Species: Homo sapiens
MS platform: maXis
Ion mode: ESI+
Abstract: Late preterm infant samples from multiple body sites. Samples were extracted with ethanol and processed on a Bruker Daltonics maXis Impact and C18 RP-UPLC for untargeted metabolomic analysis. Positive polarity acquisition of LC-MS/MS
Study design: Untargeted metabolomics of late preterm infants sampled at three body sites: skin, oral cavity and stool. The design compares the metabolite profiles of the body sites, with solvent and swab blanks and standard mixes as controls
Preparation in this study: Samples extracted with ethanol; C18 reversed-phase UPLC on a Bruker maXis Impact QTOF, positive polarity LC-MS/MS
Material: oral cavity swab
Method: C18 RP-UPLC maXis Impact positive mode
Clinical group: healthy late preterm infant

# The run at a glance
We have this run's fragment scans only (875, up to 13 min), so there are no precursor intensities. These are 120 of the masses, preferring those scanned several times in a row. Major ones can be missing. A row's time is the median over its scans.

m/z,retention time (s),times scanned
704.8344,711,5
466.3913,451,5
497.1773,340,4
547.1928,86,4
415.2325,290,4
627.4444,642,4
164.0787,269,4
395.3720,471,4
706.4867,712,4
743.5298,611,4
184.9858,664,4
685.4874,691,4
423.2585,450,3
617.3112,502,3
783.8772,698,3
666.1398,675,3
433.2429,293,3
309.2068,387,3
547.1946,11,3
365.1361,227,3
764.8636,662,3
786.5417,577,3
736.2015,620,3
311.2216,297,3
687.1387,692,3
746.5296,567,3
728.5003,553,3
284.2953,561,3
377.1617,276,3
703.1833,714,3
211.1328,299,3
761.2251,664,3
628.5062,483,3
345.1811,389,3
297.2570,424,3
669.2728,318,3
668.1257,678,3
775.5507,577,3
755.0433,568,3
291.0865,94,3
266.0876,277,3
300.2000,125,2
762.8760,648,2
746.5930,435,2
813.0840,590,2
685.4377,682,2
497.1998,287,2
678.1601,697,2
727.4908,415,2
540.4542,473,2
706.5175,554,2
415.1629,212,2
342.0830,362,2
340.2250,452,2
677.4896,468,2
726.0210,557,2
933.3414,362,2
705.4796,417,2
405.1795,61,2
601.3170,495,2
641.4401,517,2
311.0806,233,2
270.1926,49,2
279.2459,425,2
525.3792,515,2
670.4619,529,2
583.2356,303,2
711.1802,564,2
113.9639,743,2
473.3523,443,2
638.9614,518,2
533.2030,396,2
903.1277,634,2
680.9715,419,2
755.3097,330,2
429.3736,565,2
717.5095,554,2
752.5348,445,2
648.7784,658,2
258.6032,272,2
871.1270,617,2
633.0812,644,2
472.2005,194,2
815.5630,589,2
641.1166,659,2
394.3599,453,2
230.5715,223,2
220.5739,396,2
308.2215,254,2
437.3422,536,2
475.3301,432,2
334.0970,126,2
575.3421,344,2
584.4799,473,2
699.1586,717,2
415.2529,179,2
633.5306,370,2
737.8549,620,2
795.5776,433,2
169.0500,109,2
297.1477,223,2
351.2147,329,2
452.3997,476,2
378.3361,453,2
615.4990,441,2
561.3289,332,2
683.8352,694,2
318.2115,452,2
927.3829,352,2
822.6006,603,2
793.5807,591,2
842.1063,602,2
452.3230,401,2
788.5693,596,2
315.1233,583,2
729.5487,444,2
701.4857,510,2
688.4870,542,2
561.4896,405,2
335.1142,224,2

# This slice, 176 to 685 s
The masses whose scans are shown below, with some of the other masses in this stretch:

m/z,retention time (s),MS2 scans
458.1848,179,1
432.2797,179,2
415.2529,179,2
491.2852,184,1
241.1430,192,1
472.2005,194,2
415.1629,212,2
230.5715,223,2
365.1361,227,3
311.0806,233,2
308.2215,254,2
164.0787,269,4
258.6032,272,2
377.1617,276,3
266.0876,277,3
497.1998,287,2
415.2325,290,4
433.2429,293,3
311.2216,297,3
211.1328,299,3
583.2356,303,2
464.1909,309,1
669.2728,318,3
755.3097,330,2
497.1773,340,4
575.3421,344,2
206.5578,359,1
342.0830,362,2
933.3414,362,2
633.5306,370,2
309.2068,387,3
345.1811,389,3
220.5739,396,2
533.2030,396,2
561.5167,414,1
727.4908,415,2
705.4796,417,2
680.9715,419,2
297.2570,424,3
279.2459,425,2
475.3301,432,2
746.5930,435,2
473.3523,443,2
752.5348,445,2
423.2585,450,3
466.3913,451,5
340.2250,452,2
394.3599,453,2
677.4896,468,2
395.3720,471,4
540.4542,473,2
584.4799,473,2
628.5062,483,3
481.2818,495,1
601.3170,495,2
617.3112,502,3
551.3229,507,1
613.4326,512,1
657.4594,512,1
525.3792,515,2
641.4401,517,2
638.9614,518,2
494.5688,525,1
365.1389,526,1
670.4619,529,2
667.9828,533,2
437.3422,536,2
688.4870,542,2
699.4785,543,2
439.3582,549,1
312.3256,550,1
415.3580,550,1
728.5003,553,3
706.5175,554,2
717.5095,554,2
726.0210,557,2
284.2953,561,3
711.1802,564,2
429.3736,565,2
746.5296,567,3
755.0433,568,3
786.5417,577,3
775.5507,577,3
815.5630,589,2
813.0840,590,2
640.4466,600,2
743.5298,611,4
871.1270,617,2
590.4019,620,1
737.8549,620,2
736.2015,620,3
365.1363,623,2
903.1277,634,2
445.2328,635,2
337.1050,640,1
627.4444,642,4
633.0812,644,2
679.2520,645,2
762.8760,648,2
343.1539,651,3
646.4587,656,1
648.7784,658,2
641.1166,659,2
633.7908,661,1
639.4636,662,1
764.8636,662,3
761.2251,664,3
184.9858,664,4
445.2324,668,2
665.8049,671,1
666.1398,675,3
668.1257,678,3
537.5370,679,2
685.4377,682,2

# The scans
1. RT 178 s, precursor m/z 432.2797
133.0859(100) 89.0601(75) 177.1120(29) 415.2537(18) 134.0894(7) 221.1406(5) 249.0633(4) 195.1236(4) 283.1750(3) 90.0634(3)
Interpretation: Likely Nonaethylene glycol, OCCOCCOCCOCCOCCOCCOCCOCCOCCO (C18H38O10, [M+NH4]+). Estimated probability 0.86.
Annotated peaks: m/z 89.0601 C4H9O2+ from *CCOCCO | m/z 133.0859 C6H13O3+ from *CCOCCOCCO | m/z 177.1120 C8H17O4+ from *CCOCCOCCOCCO | m/z 415.2537 C18H39O10+ loss of NH3
Structure candidates for C18H38O10 [M+NH4]+, most likely first: Nonaethylene glycol, OCCOCCOCCOCCOCCOCCOCCOCCOCCO: 0.86 | something else: 0.14

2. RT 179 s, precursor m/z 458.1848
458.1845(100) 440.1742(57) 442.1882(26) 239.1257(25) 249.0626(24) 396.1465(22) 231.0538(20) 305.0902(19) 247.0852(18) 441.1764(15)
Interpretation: Neutral losses: H2O to 440.1742. Ranked ion formulas (unconfirmed): C24H29ClN3O4+ 0.24. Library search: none.

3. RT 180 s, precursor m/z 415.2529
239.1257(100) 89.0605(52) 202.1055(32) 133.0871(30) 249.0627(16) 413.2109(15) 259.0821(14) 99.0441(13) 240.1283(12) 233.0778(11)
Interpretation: Elutes with scan 1, and together they fit one molecule, C18H38O10, as [M+NH4]+ there and [M+H]+ here. So this ion is probably C18H39O10+.

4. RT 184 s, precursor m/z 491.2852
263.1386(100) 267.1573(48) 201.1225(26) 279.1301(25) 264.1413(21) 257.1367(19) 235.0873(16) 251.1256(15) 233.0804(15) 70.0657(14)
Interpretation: Fragments with one fitting formula: 70.0657 C4H8N+. Formula: undetermined. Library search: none.

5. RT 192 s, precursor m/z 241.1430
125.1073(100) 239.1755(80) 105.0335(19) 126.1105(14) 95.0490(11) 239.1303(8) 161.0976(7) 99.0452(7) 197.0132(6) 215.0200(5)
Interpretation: Best ion formula, uncertain: C13H21O4+. The call may need more than this one scan. Much of the strong signal is not assigned to this ion.

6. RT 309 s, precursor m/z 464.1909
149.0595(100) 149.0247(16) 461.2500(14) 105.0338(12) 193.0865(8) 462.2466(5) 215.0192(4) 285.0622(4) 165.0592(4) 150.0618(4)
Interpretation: Likely formula C23H26O9 ([M+NH4]+, ion C23H30NO9+). Estimated probability 0.86. Likely class: Benzene and substituted derivatives. A better scan would help confirm this.
Annotated peaks: m/z 105.0338 C7H5O+ | m/z 149.0595 C9H9O2+ | m/z 193.0865 C11H13O3+ | m/z 215.0192 C8H7O7+ | m/z 285.0622 C12H13O8+
Structure candidates for C23H26O9 [M+NH4]+, most likely first: O=C(OCCOCCOC(=O)c1ccccc1C(=O)OCCOCCO)c1ccccc1 (in silico): 0.18 | something else: 0.82

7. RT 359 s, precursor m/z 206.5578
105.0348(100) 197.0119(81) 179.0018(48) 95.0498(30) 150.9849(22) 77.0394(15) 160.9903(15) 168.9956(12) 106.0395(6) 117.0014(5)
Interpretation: Formula: undetermined. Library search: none.

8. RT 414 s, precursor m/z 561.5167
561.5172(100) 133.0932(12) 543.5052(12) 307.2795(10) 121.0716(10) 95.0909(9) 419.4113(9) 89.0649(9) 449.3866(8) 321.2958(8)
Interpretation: Neutral losses: H2O to 543.5052. Formula: undetermined. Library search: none.

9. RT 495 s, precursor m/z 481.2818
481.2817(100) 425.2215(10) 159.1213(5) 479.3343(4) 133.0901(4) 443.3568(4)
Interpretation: Best ion formula, uncertain: C32H37N2O2+. A better scan would help confirm this.

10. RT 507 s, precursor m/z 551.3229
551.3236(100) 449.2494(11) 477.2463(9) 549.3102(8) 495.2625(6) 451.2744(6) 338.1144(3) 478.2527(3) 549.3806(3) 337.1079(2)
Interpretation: Neutral losses: C4H8 to 495.2625. Formula: undetermined. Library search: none.

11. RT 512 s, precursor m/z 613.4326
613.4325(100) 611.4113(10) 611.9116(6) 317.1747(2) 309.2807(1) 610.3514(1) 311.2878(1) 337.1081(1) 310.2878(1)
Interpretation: Best ion formula, uncertain: C32H62NaO9+. Another ion of the same compound would help confirm this.

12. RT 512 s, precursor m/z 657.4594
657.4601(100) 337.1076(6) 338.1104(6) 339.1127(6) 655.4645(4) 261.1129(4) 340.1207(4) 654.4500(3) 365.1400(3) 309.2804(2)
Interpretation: Best ion formula, uncertain: C34H66NaO10+. A better scan would help confirm this.

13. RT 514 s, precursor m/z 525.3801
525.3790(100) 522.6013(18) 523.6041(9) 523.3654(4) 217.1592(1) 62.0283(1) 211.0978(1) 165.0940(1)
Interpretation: Best ion formula, uncertain: C28H54NaO7+. A better scan would help confirm this.

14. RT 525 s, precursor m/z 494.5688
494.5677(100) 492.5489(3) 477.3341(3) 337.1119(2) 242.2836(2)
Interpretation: The ion is C34H72N+. A better scan would help confirm this.

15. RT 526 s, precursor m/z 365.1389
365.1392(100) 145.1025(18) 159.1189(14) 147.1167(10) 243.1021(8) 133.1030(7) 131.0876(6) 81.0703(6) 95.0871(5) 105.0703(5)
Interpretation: Best ion formula, uncertain: C22H21O5+.

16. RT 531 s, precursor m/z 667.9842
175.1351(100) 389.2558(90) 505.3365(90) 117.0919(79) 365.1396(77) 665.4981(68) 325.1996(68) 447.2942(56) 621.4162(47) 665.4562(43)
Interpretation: Fragments with one fitting formula: 117.0919 C6H13O2+. Formula: undetermined. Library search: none.

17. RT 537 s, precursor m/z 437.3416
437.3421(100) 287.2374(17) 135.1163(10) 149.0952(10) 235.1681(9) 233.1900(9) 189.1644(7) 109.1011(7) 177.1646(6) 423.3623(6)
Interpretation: The ion is C30H45O2+. A better scan would help confirm this. Estimated probability 0.98.
Annotated peaks: m/z 109.1011 C8H13+ | m/z 135.1163 C10H15+ | m/z 149.0952 C10H13O+ | m/z 177.1646 C13H21+ | m/z 189.1644 C14H21+ | m/z 233.1900 C16H25O+ | m/z 235.1681 C15H23O2+ | m/z 287.2374 C20H31O+ | m/z 437.3421 precursor
Structure candidates for C30H44O2 [M+H]+, most likely first: CC1CCC2(C)CCC3(C)C(=CC(=O)C4C5(C)C=CC(=O)C(C)(C)C5CCC43C)C2C1C (in silico): 0.08 | CC1(C)CCC2(C)CCC3(C)C(=CC(=O)C4C5(C)C=CC(=O)C(C)(C)C5CCC43C)C2C1 (in silico): 0.05 | something else: 0.87

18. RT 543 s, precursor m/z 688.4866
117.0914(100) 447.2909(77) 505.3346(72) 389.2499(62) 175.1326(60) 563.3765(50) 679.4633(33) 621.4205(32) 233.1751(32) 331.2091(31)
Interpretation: Formula: undetermined. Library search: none.

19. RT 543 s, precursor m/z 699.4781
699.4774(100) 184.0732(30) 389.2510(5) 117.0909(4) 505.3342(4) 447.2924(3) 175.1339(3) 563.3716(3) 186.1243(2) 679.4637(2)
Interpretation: A weak lead: PC 30:4, C38H68NO8P, [M+H]+. The selected precursor is its M+1 isotope peak. Estimated probability 0.58.

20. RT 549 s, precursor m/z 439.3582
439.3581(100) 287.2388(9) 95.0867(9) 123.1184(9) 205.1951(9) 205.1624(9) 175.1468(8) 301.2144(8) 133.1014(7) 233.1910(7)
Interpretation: Likely formula C30H46O2 ([M+H]+, ion C30H47O2+). Estimated probability 0.87. Likely class: Prenol lipids.
Annotated peaks: m/z 133.1014 C10H13+ | m/z 205.1951 C15H25+ | m/z 233.1910 C16H25O+ | m/z 287.2388 C20H31O+ | m/z 439.3581 precursor
Structure candidates for C30H46O2 [M+H]+, most likely first: Olean-12-ene-3,11-dione, CC1(C)CCC2(C)CCC3(C)C(=CC(=O)C4C5(C)CCC(=O)C(C)(C)C5CCC43C)C2C1: 0.11 | CC1CCC2(C)CCC3(C)C(=CC(=O)C4C5(C)CCC(=O)C(C)(C)C5CCC43C)C2C1C: 0.08 | something else: 0.81

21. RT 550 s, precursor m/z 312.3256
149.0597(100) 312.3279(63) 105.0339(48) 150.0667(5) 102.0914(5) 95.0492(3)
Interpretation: The ion is C20H42NO+. A better scan would help confirm this.

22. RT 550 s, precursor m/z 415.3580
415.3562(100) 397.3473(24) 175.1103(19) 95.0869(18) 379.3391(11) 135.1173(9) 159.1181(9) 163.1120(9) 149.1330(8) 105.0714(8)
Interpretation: Likely formula C28H46O2 ([M+H]+, ion C28H47O2+). A better scan would help confirm this. Estimated probability 0.77.
Annotated peaks: m/z 135.1173 C10H15+ | m/z 149.1330 C11H17+ | m/z 163.1120 C11H15O+ | m/z 397.3473 C28H45O+ loss of H2O | m/z 415.3562 precursor
Structure candidates for C28H46O2 [M+H]+, most likely first: CC(C)C(C)CCC(C)C1CCC2C3C(C=O)=C4CC(O)CCC4(C)C3CCC12C: 0.16 | CCC(CCCC1CCC2C3C(=O)C=C4CC(O)CCC4(C)C3CCC12C)C(C)C: 0.09 | CC(CCCC(C)(C)C)C1CCC2C3C(=O)C=C4CC(O)CCC4(C)C3CCC12C: 0.07 | 7-Ketocampesterol, CC(C)C(C)CCC(C)C1CCC2C3C(=O)C=C4CC(O)CCC4(C)C3CCC12C: 0.06 | C=C1C(O)CC(=CC=C2CCCC3(C)C2CCC3C(C)CCCC(C)(C)C)CC1O: 0.04 | something else: 0.58

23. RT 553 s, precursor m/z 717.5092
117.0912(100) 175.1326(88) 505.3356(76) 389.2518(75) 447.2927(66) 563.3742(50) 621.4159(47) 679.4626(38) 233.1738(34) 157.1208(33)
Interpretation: Formula: undetermined. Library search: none.

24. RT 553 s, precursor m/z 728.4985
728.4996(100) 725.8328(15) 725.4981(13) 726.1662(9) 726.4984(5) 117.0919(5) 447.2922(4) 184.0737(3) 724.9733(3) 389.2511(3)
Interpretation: Fragments with one fitting formula: 117.0919 C6H13O2+. Formula: undetermined. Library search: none.

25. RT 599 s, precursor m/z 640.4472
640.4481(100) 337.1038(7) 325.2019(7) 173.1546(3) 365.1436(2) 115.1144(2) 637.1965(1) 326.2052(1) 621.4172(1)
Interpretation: Fragments with one fitting formula: 173.1546 C10H21O2+. Ranked ion formulas (unconfirmed): C32H68NO7P2+ 0.19. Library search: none.

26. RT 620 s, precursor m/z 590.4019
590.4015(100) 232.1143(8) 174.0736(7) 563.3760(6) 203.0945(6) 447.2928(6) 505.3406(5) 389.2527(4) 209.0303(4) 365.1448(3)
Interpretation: Formula: undetermined. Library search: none.

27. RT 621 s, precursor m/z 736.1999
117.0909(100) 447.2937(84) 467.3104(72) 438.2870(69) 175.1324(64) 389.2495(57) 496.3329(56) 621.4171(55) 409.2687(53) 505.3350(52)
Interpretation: Formula: undetermined. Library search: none.

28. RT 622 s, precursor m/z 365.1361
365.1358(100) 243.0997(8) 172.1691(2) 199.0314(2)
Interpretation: Best ion formula, uncertain: C20H22NaO5+. Estimated probability 0.81.
Annotated peaks: m/z 243.0997 C13H16NaO3+ | m/z 365.1358 precursor

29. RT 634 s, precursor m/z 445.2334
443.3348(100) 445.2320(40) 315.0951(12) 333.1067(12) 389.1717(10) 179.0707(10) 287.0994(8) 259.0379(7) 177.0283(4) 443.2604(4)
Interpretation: Best ion formula, uncertain: C20H39NaO7P+.

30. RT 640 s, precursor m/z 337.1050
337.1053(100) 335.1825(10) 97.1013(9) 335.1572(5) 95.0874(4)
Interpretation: Best ion formula, uncertain: C18H18NaO5+.

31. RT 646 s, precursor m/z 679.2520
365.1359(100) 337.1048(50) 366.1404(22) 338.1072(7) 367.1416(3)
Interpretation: Ranked ion formulas (unconfirmed): C33H44O13P+ 0.19. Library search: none.

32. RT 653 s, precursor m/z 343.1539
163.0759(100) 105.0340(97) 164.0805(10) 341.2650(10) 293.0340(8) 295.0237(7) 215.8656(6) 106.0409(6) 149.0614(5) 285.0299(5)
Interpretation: Tentatively Di(propylene glycol) dibenzoate, CC(COCC(C)OC(=O)c1ccccc1)OC(=O)c1ccccc1 (C20H22O5, [M+H]+). Estimated probability 0.60. Likely class: Benzene and substituted derivatives.
Annotated peaks: m/z 105.0340 C7H5O+ | m/z 163.0759 C10H11O2+
Structure candidates for C20H22O5 [M+H]+, most likely first: Di(propylene glycol) dibenzoate, CC(COCC(C)OC(=O)c1ccccc1)OC(=O)c1ccccc1: 0.60 | 2-(2-benzoyloxypropoxy)propyl benzoate, CC(COC(=O)c1ccccc1)OCC(C)OC(=O)c1ccccc1: 0.11 | 3-(3-benzoyloxypropoxy)propyl benzoate, O=C(OCCCOCCCOC(=O)c1ccccc1)c1ccccc1: 0.10 | 2-(1-benzoyloxypropan-2-yloxy)propyl benzoate, CC(COC(=O)c1ccccc1)OC(C)COC(=O)c1ccccc1: 0.09 | something else: 0.10

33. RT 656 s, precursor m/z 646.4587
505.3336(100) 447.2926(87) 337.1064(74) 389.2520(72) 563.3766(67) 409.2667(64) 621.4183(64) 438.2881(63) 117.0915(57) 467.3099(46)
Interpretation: Fragments with one fitting formula: 117.0915 C6H13O2+. Formula: undetermined. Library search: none.

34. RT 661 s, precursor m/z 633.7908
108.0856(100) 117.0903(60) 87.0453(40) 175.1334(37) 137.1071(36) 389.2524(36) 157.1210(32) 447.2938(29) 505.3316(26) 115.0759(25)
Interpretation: Fragments with one fitting formula: 137.1071 C8H13N2+, 115.0759 C6H11O2+. Formula: undetermined. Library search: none.

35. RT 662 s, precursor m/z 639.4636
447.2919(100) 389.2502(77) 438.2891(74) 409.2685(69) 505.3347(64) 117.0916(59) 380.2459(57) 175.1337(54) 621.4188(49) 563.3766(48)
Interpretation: Fragments with one fitting formula: 117.0916 C6H13O2+. Formula: undetermined. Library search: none.

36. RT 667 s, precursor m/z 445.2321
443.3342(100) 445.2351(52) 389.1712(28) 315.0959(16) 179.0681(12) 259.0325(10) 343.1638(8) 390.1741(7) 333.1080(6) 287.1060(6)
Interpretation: Best ion formula, uncertain: C20H39NaO7P+.

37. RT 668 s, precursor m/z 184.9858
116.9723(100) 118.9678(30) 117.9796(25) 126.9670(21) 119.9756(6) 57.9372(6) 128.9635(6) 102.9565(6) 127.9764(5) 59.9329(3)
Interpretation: Likely inorganic or metal-containing ion. Estimated probability 0.80.

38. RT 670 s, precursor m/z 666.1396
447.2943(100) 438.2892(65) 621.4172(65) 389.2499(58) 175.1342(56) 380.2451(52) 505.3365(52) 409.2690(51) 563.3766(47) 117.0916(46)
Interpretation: Fragments with one fitting formula: 117.0916 C6H13O2+. Formula: undetermined. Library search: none.

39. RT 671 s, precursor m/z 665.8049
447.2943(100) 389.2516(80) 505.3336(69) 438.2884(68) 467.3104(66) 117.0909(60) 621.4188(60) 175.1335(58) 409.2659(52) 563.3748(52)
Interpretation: Formula: undetermined. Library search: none.

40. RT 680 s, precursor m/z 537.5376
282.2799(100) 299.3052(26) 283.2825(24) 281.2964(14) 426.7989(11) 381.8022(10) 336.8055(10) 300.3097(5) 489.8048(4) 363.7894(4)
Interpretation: Tentatively N-[2-(hexadecanoylamino)ethyl]hexadecanamide, CCCCCCCCCCCCCCCC(=O)NCCNC(=O)CCCCCCCCCCCCCCC or a related isomer (C34H68N2O2, [M+H]+). Estimated probability 0.53. Likely class: Fatty Acyls. A better scan would help confirm this.
Annotated peaks: m/z 281.2964 C18H37N2+ | m/z 282.2799 C18H36NO+ | m/z 299.3052 C18H39N2O+

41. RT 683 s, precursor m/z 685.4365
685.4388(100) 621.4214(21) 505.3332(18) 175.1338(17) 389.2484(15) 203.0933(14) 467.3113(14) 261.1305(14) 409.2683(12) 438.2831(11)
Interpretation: Best ion formula, uncertain: C42H63NaO4P+. Another ion of the same compound would help confirm this.

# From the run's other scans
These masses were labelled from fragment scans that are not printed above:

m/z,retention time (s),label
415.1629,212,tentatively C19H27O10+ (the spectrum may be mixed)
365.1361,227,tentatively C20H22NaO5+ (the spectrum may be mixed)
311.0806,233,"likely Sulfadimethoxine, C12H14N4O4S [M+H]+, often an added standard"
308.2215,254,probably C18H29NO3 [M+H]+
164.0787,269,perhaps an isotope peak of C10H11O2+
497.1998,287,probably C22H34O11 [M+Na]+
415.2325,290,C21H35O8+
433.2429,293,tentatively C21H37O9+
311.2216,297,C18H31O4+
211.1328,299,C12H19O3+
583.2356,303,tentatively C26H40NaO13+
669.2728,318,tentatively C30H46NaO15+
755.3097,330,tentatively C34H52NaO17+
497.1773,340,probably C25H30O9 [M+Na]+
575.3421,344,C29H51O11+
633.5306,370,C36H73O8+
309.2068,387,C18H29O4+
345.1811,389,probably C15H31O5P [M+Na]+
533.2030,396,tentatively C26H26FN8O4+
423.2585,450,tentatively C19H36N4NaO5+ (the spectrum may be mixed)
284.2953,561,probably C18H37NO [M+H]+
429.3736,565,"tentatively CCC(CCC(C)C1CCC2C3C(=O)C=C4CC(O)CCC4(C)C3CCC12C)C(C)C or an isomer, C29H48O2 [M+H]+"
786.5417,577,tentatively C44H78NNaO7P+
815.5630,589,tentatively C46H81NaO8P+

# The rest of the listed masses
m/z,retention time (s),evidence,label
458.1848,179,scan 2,no label
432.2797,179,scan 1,"likely Nonaethylene glycol, C18H38O10 [M+NH4]+, usually a lab contaminant"
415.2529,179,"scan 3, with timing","probably [M+H]+ of the molecule that gives 432.2797 (likely Nonaethylene glycol), usually a lab contaminant"
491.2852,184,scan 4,no label
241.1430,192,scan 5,tentatively C13H21O4+ (the spectrum may be mixed)
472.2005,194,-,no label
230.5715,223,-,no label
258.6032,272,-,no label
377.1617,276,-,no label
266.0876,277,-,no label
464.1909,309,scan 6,probably C23H26O9 [M+NH4]+
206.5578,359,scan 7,no label
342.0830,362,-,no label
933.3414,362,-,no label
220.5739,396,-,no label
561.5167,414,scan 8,no label
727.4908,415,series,"probably a PEG-type polymer or detergent, one of a series 44.026 Da apart in neutral mass"
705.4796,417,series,"probably a PEG-type polymer or detergent, one of a series 44.026 Da apart in neutral mass"
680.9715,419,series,"probably a PEG-type polymer or detergent, one of a series 44.026 Da apart in neutral mass"
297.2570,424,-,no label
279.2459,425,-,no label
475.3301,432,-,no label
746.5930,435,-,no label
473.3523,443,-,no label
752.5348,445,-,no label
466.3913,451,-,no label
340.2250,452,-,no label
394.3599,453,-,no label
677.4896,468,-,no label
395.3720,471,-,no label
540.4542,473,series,"probably a PEG-type polymer or detergent, one of a series 44.026 Da apart in neutral mass"
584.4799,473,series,"probably a PEG-type polymer or detergent, one of a series 44.026 Da apart in neutral mass"
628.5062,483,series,"probably a PEG-type polymer or detergent, one of a series 44.026 Da apart in neutral mass"
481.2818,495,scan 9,tentatively C32H37N2O2+
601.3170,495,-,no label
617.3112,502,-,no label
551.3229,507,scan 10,no label
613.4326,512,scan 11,tentatively C32H62NaO9+
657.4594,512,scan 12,tentatively C34H66NaO10+
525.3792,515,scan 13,tentatively C28H54NaO7+
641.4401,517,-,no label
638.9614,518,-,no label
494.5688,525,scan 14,probably C34H72N+
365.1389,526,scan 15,tentatively C22H21O5+
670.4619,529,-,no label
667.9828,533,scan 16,no label
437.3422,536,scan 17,probably C30H45O2+
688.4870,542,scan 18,no label
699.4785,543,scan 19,perhaps an isotope peak of C38H69NO8P+
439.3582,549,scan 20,probably C30H46O2 [M+H]+
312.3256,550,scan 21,probably C20H42NO+
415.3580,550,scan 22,probably C28H46O2 [M+H]+
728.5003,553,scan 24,no label
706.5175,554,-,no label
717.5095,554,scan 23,no label
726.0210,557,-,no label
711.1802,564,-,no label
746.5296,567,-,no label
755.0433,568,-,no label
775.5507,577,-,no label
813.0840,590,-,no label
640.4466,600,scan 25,no label
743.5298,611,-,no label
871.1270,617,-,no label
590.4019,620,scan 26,no label
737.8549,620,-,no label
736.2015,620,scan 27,no label
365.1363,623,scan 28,tentatively C20H22NaO5+
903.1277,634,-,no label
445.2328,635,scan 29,tentatively C20H39NaO7P+
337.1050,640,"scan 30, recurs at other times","tentatively C18H18NaO5+ (perhaps background, or a peak's tail)"
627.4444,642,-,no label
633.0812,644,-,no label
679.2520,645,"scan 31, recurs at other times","no label (perhaps background, or a peak's tail)"
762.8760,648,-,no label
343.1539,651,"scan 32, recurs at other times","tentatively Di(propylene glycol) dibenzoate, C20H22O5 [M+H]+, usually a lab contaminant (perhaps background, or a peak's tail)"
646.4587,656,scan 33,no label
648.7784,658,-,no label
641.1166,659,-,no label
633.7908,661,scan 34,no label
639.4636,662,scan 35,no label
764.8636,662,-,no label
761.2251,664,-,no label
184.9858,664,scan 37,probably an inorganic or metal-containing ion
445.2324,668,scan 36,tentatively C20H39NaO7P+
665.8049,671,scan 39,no label
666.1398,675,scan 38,no label
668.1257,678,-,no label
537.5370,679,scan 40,"tentatively N-[2-(hexadecanoylamino)ethyl]hexadecanamide or an isomer, C34H68N2O2 [M+H]+, usually a lab contaminant"
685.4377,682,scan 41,tentatively C42H63NaO4P+

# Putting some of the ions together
- At 179 s, 2 masses probably come from one molecule, likely Nonaethylene glycol (C18H38O10), usually a lab contaminant: 432.2797 [M+NH4]+ and 415.2529 [M+H]+.